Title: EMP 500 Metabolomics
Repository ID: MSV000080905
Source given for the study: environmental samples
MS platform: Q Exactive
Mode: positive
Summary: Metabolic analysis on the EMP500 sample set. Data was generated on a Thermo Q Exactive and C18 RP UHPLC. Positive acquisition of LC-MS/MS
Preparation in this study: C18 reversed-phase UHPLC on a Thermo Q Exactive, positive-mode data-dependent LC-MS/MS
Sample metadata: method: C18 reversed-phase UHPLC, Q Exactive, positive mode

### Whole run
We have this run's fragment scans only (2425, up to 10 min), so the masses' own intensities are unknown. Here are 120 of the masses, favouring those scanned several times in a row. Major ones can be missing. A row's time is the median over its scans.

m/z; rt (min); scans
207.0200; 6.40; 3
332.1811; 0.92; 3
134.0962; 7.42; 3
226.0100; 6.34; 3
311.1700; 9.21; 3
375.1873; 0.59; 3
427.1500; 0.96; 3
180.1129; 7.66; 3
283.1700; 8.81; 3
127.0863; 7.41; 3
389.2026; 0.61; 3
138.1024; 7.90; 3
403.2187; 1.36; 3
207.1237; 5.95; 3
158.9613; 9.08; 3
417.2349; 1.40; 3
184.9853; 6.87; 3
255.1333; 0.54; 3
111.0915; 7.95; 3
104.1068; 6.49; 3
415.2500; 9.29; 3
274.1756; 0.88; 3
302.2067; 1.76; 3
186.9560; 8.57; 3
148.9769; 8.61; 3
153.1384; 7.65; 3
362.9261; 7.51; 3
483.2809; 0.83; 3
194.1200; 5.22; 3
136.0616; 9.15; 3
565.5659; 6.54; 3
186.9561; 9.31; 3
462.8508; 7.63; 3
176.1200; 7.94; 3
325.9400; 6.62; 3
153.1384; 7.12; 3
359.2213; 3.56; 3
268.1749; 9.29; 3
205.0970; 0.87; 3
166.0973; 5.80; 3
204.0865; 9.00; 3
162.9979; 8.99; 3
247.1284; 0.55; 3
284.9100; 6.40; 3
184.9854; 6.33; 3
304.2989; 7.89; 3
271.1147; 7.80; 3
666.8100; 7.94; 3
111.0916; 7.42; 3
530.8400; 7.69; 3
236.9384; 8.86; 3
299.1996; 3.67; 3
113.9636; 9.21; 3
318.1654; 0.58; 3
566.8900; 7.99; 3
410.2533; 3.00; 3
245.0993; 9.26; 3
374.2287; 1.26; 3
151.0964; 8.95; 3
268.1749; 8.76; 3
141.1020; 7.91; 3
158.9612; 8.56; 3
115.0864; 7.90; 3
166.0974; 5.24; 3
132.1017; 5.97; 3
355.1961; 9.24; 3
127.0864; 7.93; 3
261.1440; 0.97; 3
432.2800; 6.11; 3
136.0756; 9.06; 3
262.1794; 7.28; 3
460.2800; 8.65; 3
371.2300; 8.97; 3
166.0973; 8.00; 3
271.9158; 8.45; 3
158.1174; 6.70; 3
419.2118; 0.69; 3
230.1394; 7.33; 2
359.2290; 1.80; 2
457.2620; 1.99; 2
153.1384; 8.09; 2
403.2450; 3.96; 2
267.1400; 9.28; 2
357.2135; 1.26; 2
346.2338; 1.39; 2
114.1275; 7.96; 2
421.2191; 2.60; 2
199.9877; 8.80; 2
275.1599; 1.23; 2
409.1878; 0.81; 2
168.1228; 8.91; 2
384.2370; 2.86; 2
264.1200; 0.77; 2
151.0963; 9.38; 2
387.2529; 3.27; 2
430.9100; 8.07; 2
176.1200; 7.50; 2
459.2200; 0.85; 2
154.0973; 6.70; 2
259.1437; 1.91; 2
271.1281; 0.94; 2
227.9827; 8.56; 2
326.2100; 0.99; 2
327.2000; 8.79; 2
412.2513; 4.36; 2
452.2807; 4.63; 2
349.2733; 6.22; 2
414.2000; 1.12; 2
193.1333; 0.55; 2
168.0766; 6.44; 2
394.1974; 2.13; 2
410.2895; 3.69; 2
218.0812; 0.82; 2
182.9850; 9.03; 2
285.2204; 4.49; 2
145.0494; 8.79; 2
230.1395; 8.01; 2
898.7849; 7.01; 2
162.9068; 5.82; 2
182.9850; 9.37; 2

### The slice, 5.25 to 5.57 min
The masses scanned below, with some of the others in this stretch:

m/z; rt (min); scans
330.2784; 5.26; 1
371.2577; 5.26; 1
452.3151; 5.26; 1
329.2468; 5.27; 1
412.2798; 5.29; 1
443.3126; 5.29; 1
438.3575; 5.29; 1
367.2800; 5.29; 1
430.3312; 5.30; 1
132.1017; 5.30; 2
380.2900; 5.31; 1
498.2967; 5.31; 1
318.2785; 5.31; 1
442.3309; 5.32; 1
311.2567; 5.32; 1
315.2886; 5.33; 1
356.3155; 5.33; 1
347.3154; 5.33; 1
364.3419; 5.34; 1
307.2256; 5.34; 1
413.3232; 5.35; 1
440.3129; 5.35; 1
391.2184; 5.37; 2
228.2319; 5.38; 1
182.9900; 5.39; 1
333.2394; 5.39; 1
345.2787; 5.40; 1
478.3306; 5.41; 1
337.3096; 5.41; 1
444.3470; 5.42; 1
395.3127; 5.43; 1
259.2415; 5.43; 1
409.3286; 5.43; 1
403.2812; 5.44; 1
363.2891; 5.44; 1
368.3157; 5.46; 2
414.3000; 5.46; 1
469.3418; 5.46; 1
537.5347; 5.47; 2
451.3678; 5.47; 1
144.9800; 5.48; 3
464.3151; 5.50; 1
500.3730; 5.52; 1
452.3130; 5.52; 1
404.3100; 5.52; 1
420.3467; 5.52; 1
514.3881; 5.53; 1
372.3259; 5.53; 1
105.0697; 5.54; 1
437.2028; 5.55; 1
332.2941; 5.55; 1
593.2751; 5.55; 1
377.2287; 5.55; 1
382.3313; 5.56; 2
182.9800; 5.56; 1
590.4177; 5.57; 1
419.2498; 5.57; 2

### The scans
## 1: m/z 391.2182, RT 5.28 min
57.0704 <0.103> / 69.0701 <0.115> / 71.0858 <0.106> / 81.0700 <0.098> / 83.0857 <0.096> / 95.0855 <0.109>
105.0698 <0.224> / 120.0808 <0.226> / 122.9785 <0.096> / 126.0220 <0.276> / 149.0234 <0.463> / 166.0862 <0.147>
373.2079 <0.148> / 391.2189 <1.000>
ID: Neutral losses: H2O to 373.2079. Small ions: 120.0808 C8H10N+, 105.0698 C8H9+, 95.0855 C7H11+, 83.0857 C6H11+, 81.0700 C6H9+, 71.0858 C5H11+, 69.0701 C5H9+, 57.0704 C4H9+. Commonly read as 120.0808 (phenylalanine immonium), though other structures fit.

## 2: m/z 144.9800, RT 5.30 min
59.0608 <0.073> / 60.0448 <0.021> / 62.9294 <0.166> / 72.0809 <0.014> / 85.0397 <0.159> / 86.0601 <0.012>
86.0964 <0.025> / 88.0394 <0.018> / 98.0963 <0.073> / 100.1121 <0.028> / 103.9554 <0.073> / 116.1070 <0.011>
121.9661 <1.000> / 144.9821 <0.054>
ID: Reads as inorganic or metal-containing ion. This scan alone may not settle the call. Confidence 0.78.

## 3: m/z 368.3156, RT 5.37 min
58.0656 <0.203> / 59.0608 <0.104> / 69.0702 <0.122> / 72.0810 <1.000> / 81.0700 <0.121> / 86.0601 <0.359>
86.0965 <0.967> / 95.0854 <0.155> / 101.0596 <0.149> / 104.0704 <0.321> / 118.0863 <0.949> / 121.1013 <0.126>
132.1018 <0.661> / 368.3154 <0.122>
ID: Tentatively the lipid FA 16:1 amide of leucine (C22H41NO3, [M+H]+). Confidence 0.64.
Annotated peaks:
  368.3154: precursor
  132.1018: C6H14NO2+
  121.1013: C9H13+
  118.0863: C5H12NO2+
  104.0704: C4H10NO2+
  101.0596: C5H9O2+
  95.0854: C7H11+
  86.0965: C5H12N+
  86.0601: C4H8NO+
  81.0700: C6H9+
  72.0810: C4H10N+
  69.0702: C5H9+
  58.0656: C3H8N+

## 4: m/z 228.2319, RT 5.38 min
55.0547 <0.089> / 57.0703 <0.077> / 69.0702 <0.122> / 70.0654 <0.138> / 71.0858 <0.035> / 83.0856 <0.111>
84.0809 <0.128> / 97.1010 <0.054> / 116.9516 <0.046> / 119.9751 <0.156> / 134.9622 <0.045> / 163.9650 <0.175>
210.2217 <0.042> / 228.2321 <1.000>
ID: Ion C14H30NO+, likely [M+H]+ of C14H29NO; structure open. Confidence 0.88.
Annotated peaks:
  228.2321: precursor
  210.2217: C14H28N+ loss of H2O
  97.1010: C7H13+
  84.0809: C5H10N+
  83.0856: C6H11+
  71.0858: C5H11+
  70.0654: C4H8N+
  69.0702: C5H9+
  57.0703: C4H9+
  55.0547: C4H7+

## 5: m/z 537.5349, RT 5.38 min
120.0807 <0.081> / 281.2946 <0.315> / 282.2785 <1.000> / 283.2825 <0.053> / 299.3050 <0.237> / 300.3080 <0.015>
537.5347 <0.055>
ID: Tentatively N-[2-(hexadecanoylamino)ethyl]hexadecanamide, CCCCCCCCCCCCCCCC(=O)NCCNC(=O)CCCCCCCCCCCCCCC or a related isomer (C34H68N2O2, [M+H]+). Confidence 0.68. Likely class: Fatty Acyls.
Annotated peaks:
  537.5347: precursor
  299.3050: C18H39N2O+
  282.2785: C18H36NO+
  281.2946: C18H37N2+
  120.0807: C8H10N+

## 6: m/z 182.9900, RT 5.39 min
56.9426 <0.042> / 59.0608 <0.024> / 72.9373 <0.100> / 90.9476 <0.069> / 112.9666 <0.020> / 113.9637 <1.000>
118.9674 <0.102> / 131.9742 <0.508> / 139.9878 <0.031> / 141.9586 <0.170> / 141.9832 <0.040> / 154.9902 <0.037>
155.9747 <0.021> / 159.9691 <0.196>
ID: Reads as inorganic or metal-containing ion. Confidence 0.80.

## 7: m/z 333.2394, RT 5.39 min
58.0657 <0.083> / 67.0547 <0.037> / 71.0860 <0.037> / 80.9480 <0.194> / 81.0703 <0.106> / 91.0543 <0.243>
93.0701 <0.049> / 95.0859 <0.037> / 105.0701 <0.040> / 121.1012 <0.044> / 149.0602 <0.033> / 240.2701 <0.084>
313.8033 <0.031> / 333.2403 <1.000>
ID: Ion formula probably C19H34NaO3+. Confidence 0.51.
Annotated peaks:
  333.2403: precursor
  121.1012: C9H13+
  105.0701: C8H9+
  95.0859: C7H11+
  93.0701: C7H9+
  91.0543: C7H7+
  81.0703: C6H9+
  71.0860: C5H11+
  67.0547: C5H7+

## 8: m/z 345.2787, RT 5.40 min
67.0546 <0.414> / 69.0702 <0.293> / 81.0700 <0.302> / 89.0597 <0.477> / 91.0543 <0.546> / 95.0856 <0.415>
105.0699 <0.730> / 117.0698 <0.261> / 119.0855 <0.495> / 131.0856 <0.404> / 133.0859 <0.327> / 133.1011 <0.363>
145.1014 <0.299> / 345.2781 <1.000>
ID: Tentatively the lipid FA 22:4;O methyl ester (C23H38O3, [M+H-H2O]+). Confidence 0.57.
Annotated peaks:
  345.2781: precursor
  145.1014: C11H13+
  133.1011: C10H13+
  131.0856: C10H11+
  119.0855: C9H11+
  117.0698: C9H9+
  105.0699: C8H9+
  95.0856: C7H11+
  91.0543: C7H7+
  81.0700: C6H9+
  69.0702: C5H9+
  67.0546: C5H7+

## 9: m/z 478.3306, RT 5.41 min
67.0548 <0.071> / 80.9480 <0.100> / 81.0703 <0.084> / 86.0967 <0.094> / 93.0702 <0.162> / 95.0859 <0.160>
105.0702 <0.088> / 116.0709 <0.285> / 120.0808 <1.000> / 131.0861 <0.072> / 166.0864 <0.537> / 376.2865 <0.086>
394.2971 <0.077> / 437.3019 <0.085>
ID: Tentatively the lipid FA 22:5 amide of phenylalanine (C31H43NO3, [M+H]+). Confidence 0.52.
Annotated peaks:
  166.0864: C9H12NO2+
  131.0861: C10H11+
  120.0808: C8H10N+
  116.0709: C5H10NO2+
  105.0702: C8H9+
  95.0859: C7H11+
  93.0702: C7H9+
  86.0967: C5H12N+
  81.0703: C6H9+
  67.0548: C5H7+

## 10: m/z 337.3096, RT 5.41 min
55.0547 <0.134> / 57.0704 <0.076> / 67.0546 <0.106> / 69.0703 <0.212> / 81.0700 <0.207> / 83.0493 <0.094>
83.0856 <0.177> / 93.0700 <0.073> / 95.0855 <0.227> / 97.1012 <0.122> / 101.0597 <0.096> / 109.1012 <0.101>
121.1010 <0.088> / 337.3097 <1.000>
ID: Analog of FA 22:1; mass difference -2.0157, -H2. Formula C22H40O2, [M+H]+. Most simply two fewer hydrogens (one more ring or double bond), position undetermined. The link is tentative.
Annotated peaks:
  337.3097: precursor
  121.1010: C9H13+
  109.1012: C8H13+
  97.1012: C7H13+
  95.0855: C7H11+
  93.0700: C7H9+
  83.0856: C6H11+
  83.0493: C5H7O+
  81.0700: C6H9+
  69.0703: C5H9+
  67.0546: C5H7+
  57.0704: C4H9+
  55.0547: C4H7+

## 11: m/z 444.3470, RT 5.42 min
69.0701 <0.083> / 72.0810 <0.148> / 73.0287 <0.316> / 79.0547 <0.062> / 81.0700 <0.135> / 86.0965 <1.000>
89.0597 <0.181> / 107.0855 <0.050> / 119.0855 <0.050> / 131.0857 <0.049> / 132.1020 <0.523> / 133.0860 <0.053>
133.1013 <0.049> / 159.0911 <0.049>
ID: Ion C28H46NO3+, likely [M+H]+ of C28H45NO3; structure open. Confidence 0.93. Likely class: Carboxylic acids and derivatives.
Annotated peaks:
  133.1013: C10H13+
  132.1020: C6H14NO2+
  131.0857: C10H11+
  119.0855: C9H11+
  107.0855: C8H11+
  86.0965: C5H12N+
  81.0700: C6H9+
  79.0547: C6H7+
  73.0287: C3H5O2+
  72.0810: C4H10N+
  69.0701: C5H9+

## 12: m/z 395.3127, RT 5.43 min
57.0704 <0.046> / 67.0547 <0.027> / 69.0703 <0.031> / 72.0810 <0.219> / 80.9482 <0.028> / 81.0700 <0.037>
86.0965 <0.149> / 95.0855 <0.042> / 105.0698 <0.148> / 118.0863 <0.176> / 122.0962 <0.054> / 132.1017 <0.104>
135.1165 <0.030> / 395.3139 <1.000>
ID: Small ions: 135.1165 C10H15+, 132.1017 C6H14NO2+, 122.0962 C8H12N+, 118.0863 C5H12NO2+, 105.0698 C8H9+, 95.0855 C7H11+, 86.0965 C5H12N+, 81.0700 C6H9+, 72.0810 C4H10N+, 69.0703 C5H9+, 67.0547 C5H7+, 57.0704 C4H9+. Commonly read as 86.0965 (leucine or isoleucine immonium), though other structures fit.

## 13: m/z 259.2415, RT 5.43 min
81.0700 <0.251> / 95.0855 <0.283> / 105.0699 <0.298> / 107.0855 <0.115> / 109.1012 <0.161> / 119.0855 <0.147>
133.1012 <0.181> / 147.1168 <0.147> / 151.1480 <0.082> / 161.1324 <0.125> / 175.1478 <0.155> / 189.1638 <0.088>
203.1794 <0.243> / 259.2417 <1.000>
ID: Composition C19H31+; not identified further. Confidence 1.00.
Annotated peaks:
  259.2417: precursor
  203.1794: C15H23+ loss of C4H8
  189.1638: C14H21+ loss of C5H10
  175.1478: C13H19+ loss of C6H12
  161.1324: C12H17+ loss of C7H14
  151.1480: C11H19+
  147.1168: C11H15+
  133.1012: C10H13+
  119.0855: C9H11+
  109.1012: C8H13+
  107.0855: C8H11+
  105.0699: C8H9+
  95.0855: C7H11+
  81.0700: C6H9+

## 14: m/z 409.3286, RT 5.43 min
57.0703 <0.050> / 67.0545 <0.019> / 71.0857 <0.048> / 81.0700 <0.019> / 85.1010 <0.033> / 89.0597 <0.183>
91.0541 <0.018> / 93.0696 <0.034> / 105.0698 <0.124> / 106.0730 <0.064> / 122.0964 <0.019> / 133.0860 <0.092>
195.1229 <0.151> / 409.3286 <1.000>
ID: Small ions: 133.0860 C6H13O3+, 122.0964 C8H12N+, 105.0698 C8H9+, 93.0696 C7H9+, 91.0541 C7H7+, 89.0597 C4H9O2+, 85.1010 C6H13+, 81.0700 C6H9+, 71.0857 C5H11+, 67.0545 C5H7+, 57.0703 C4H9+. Commonly read as 133.0860 (polyethylene glycol unit), 89.0597 (polyethylene glycol unit), though other structures fit.

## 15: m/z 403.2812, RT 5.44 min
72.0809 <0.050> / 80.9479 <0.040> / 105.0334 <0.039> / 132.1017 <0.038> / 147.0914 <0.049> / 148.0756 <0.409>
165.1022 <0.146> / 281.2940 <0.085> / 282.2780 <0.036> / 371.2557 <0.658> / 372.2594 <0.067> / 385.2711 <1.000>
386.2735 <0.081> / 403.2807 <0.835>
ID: Ion C23H40NaO4+, likely [M+Na]+ of C23H40O4; structure open. This ion alone may not settle the call. Confidence 0.71.
Annotated peaks:
  403.2807: precursor
  385.2711: C23H38NaO3+ loss of H2O
  371.2557: C22H36NaO3+ loss of CH4O

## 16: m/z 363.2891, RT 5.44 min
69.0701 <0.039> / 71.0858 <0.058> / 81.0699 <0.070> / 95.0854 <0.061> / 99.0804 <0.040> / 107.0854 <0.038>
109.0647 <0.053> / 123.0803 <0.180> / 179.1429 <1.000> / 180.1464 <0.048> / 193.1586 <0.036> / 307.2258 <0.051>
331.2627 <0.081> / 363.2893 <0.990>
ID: Tentatively methyl 11-(3,4-dimethyl-5-pentylfuran-2-yl)undec-10-enoate, CCCCCc1oc(C=CCCCCCCCCC(=O)OC)c(C)c1C or a related isomer (C23H38O3, [M+H]+). Confidence 0.52. Likely class: Fatty Acyls.
Annotated peaks:
  363.2893: precursor
  331.2627: C22H35O2+ loss of CH4O
  307.2258: C19H31O3+ loss of C4H8
  179.1429: C12H19O+
  123.0803: C8H11O+
  109.0647: C7H9O+
  95.0854: C7H11+
  81.0699: C6H9+
  71.0858: C5H11+
Chance of each structure for C23H38O3 [M+H]+:
  methyl 11-(3,4-dimethyl-5-pentylfuran-2-yl)undec-10-enoate, CCCCCc1oc(C=CCCCCCCCCC(=O)OC)c(C)c1C: 35%
  other: 65%

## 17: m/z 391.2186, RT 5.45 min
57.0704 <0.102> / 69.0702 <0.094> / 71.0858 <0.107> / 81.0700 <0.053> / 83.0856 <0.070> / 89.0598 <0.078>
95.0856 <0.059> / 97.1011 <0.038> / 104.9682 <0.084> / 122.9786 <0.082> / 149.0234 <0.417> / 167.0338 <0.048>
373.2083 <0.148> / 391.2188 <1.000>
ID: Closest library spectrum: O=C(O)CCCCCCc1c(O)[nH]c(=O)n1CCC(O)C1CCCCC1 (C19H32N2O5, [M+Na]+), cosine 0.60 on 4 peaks; too weak to name it. Neutral losses: H2O to 373.2083. Small ions: 97.1011 C7H13+, 95.0856 C7H11+, 89.0598 C4H9O2+, 83.0856 C6H11+, 81.0700 C6H9+, 71.0858 C5H11+, 69.0702 C5H9+, 57.0704 C4H9+. Commonly read as 89.0598 (polyethylene glycol unit), though other structures fit.

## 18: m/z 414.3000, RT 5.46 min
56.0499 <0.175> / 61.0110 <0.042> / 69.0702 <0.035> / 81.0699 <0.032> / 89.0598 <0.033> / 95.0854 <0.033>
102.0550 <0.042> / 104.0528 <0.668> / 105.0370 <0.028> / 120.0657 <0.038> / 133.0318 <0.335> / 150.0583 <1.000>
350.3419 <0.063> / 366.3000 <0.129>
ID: Ion formula probably C26H40NO3+. This scan alone may not settle the call. Some main peaks are unassigned, so the spectrum may be mixed.

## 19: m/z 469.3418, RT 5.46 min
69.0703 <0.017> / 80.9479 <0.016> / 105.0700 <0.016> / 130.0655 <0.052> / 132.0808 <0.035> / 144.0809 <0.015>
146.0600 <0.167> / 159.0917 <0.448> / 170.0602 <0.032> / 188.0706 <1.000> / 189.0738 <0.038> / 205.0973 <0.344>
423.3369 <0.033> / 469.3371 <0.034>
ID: Ion C29H45N2O3+, likely [M+H]+ of C29H44N2O3; structure open. Confidence 0.99. Likely class: Carboxylic acids and derivatives.
Annotated peaks:
  469.3371: precursor
  205.0973: C11H13N2O2+
  188.0706: C11H10NO2+
  159.0917: C10H11N2+
  146.0600: C9H8NO+
  130.0655: C9H8N+

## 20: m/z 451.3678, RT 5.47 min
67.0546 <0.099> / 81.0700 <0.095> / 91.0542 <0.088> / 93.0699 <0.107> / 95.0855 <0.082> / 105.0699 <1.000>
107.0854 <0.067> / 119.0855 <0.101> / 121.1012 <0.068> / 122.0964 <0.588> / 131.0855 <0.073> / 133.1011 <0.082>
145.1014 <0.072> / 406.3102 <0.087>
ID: Ion formula probably C30H47N2O+. Confidence 0.78.
Annotated peaks:
  406.3102: C28H40NO+ loss of C2H7N
  145.1014: C11H13+
  133.1011: C10H13+
  131.0855: C10H11+
  122.0964: C8H12N+
  121.1012: C9H13+
  119.0855: C9H11+
  107.0854: C8H11+
  105.0699: C8H9+
  95.0855: C7H11+
  93.0699: C7H9+
  91.0542: C7H7+
  81.0700: C6H9+
  67.0546: C5H7+

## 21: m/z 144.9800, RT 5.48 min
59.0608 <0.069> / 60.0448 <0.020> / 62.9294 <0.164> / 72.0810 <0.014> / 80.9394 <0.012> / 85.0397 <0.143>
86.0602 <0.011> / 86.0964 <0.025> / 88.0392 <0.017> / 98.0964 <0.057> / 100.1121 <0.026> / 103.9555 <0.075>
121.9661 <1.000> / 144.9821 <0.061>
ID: Reads as inorganic or metal-containing ion. This scan alone may not settle the call. Confidence 0.78.

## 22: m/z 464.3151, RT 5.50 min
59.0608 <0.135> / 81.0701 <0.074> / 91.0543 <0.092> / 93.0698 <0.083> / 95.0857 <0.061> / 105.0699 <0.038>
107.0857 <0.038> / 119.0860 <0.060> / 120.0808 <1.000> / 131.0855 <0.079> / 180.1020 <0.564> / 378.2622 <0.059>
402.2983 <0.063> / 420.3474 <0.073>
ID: Level 3: related to FA 20:5 amide of phenylalanine, with +CH2 (+14.0157 Da). That gives C30H41NO3 ([M+H]+). Treat the relationship as a lead only.
Annotated peaks:
  180.1020: C10H14NO2+
  131.0855: C10H11+
  120.0808: C8H10N+
  119.0860: C9H11+
  107.0857: C8H11+
  105.0699: C8H9+
  95.0857: C7H11+
  93.0698: C7H9+
  91.0543: C7H7+
  81.0701: C6H9+

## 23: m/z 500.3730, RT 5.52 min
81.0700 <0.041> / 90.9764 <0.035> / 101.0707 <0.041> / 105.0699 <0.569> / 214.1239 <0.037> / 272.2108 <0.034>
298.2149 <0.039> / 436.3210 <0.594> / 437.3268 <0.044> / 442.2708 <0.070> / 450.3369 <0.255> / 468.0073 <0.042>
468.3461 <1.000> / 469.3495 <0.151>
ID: Ion formula probably C31H50NO4+. Confidence 0.82.
Annotated peaks:
  468.3461: C30H46NO3+ loss of CH4O
  450.3369: C30H44NO2+
  436.3210: C29H42NO2+
  105.0699: C8H9+
  81.0700: C6H9+

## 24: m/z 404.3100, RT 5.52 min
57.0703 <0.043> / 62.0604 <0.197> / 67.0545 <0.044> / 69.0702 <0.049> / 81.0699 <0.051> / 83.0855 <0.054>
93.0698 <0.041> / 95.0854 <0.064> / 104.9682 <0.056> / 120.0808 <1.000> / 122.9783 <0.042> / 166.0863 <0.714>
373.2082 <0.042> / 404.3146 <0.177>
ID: Small ions: 120.0808 C8H10N+, 95.0854 C7H11+, 83.0855 C6H11+, 81.0699 C6H9+, 62.0604 C2H8NO+. Commonly read as 120.0808 (phenylalanine immonium), though other structures fit.

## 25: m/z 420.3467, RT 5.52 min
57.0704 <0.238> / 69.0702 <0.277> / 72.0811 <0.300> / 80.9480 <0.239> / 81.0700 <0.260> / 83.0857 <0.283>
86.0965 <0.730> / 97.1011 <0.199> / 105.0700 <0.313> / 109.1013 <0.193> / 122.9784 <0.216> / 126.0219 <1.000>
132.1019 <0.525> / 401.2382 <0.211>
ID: Composition C26H46NO3+; not identified further. Confidence 0.97.
Annotated peaks:
  132.1019: C6H14NO2+
  109.1013: C8H13+
  105.0700: C8H9+
  97.1011: C7H13+
  86.0965: C5H12N+
  83.0857: C6H11+
  81.0700: C6H9+
  72.0811: C4H10N+
  69.0702: C5H9+
  57.0704: C4H9+

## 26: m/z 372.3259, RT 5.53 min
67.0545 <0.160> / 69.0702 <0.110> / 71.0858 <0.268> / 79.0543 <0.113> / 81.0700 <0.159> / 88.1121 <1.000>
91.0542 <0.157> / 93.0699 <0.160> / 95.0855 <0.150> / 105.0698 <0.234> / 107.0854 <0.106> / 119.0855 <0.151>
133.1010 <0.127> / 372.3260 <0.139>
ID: Composition C25H42NO+; not identified further. Confidence 1.00. Likely class: Fatty Acyls.
Annotated peaks:
  372.3260: precursor
  133.1010: C10H13+
  119.0855: C9H11+
  107.0854: C8H11+
  105.0698: C8H9+
  95.0855: C7H11+
  93.0699: C7H9+
  91.0542: C7H7+
  88.1121: C5H14N+
  81.0700: C6H9+
  79.0543: C6H7+
  71.0858: C5H11+
  69.0702: C5H9+
  67.0545: C5H7+
Chance of each structure:
  amylamine-C20:5, CCC=CCC=CCC=CCC=CCC=CCCCC(=O)NCCCCC as [M+H]+: 7%
  CCCCCNC(=O)CCCC=CCC=CCC=CC=CC(O)CCCCC as [M+H-H2O]+ (in silico): 6%
  other: 87%

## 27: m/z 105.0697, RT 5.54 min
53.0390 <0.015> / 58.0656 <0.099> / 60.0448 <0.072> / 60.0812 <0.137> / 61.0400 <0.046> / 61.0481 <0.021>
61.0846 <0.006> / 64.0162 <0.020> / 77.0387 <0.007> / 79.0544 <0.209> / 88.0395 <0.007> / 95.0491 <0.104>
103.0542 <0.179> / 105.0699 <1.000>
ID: Composition C8H9+; not identified further. May be an in-source fragment.

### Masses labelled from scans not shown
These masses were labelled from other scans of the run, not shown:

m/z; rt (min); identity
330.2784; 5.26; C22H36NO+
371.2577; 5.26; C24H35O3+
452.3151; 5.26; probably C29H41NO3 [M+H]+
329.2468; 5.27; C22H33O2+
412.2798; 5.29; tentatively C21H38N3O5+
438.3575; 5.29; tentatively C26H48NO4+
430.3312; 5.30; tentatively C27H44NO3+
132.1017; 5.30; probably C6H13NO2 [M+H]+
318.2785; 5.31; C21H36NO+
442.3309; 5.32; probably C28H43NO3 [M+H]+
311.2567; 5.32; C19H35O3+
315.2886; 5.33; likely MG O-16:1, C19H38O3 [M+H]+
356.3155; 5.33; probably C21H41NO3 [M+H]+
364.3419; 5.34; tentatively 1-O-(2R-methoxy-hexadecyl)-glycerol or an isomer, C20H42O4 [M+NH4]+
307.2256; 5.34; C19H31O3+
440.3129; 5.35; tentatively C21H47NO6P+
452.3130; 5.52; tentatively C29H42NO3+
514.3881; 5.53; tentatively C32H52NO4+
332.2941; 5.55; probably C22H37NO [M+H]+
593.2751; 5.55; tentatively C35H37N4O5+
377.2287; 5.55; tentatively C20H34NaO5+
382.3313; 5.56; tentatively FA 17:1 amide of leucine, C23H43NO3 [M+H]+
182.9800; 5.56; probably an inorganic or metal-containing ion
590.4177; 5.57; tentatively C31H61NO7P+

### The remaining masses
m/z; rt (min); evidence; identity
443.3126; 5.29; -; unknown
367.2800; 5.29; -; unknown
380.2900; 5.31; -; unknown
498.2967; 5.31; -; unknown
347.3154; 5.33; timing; probably [M+H]+ of the molecule that gives 364.3419 (tentatively 1-O-(2R-methoxy-hexadecyl)-glycerol or an isomer)
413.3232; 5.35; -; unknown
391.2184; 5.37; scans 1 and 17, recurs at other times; unknown (perhaps background, or a peak's tail)
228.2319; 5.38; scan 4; probably C14H29NO [M+H]+
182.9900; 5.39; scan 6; probably an inorganic or metal-containing ion
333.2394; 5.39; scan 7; tentatively C19H34NaO3+
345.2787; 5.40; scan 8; tentatively FA 22:4;O methyl ester, C23H38O3 [M+H-H2O]+
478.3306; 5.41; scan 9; tentatively FA 22:5 amide of phenylalanine, C31H43NO3 [M+H]+
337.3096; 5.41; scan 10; probably C22H40O2 [M+H]+
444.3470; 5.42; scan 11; probably C28H45NO3 [M+H]+
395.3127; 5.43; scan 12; unknown
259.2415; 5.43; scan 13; C19H31+
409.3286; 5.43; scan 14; unknown
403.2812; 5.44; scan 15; probably C23H40O4 [M+Na]+
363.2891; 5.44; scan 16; tentatively methyl 11-(3,4-dimethyl-5-pentylfuran-2-yl)undec-10-enoate or an isomer, C23H38O3 [M+H]+
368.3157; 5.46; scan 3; tentatively FA 16:1 amide of leucine, C22H41NO3 [M+H]+
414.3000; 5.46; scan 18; tentatively C26H40NO3+ (the spectrum may be mixed)
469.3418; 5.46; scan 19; probably C29H44N2O3 [M+H]+
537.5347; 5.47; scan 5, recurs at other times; tentatively N-[2-(hexadecanoylamino)ethyl]hexadecanamide or an isomer, C34H68N2O2 [M+H]+, usually a lab contaminant (perhaps background, or a peak's tail)
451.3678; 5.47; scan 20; tentatively C30H47N2O+
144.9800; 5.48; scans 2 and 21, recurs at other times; probably an inorganic or metal-containing ion (perhaps background, or a peak's tail)
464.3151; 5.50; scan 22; probably C30H41NO3 [M+H]+
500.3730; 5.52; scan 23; tentatively C31H50NO4+
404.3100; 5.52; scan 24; unknown
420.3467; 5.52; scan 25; C26H46NO3+
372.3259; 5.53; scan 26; C25H42NO+
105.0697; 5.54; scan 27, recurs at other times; probably C8H9+ (perhaps background, or a peak's tail)
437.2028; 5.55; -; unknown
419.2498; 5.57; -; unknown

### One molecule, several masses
- At 5.34 min, 2 masses probably come from one molecule, tentatively 1-O-(2R-methoxy-hexadecyl)-glycerol or an isomer (C20H42O4): 364.3419 [M+NH4]+ and 347.3154 [M+H]+.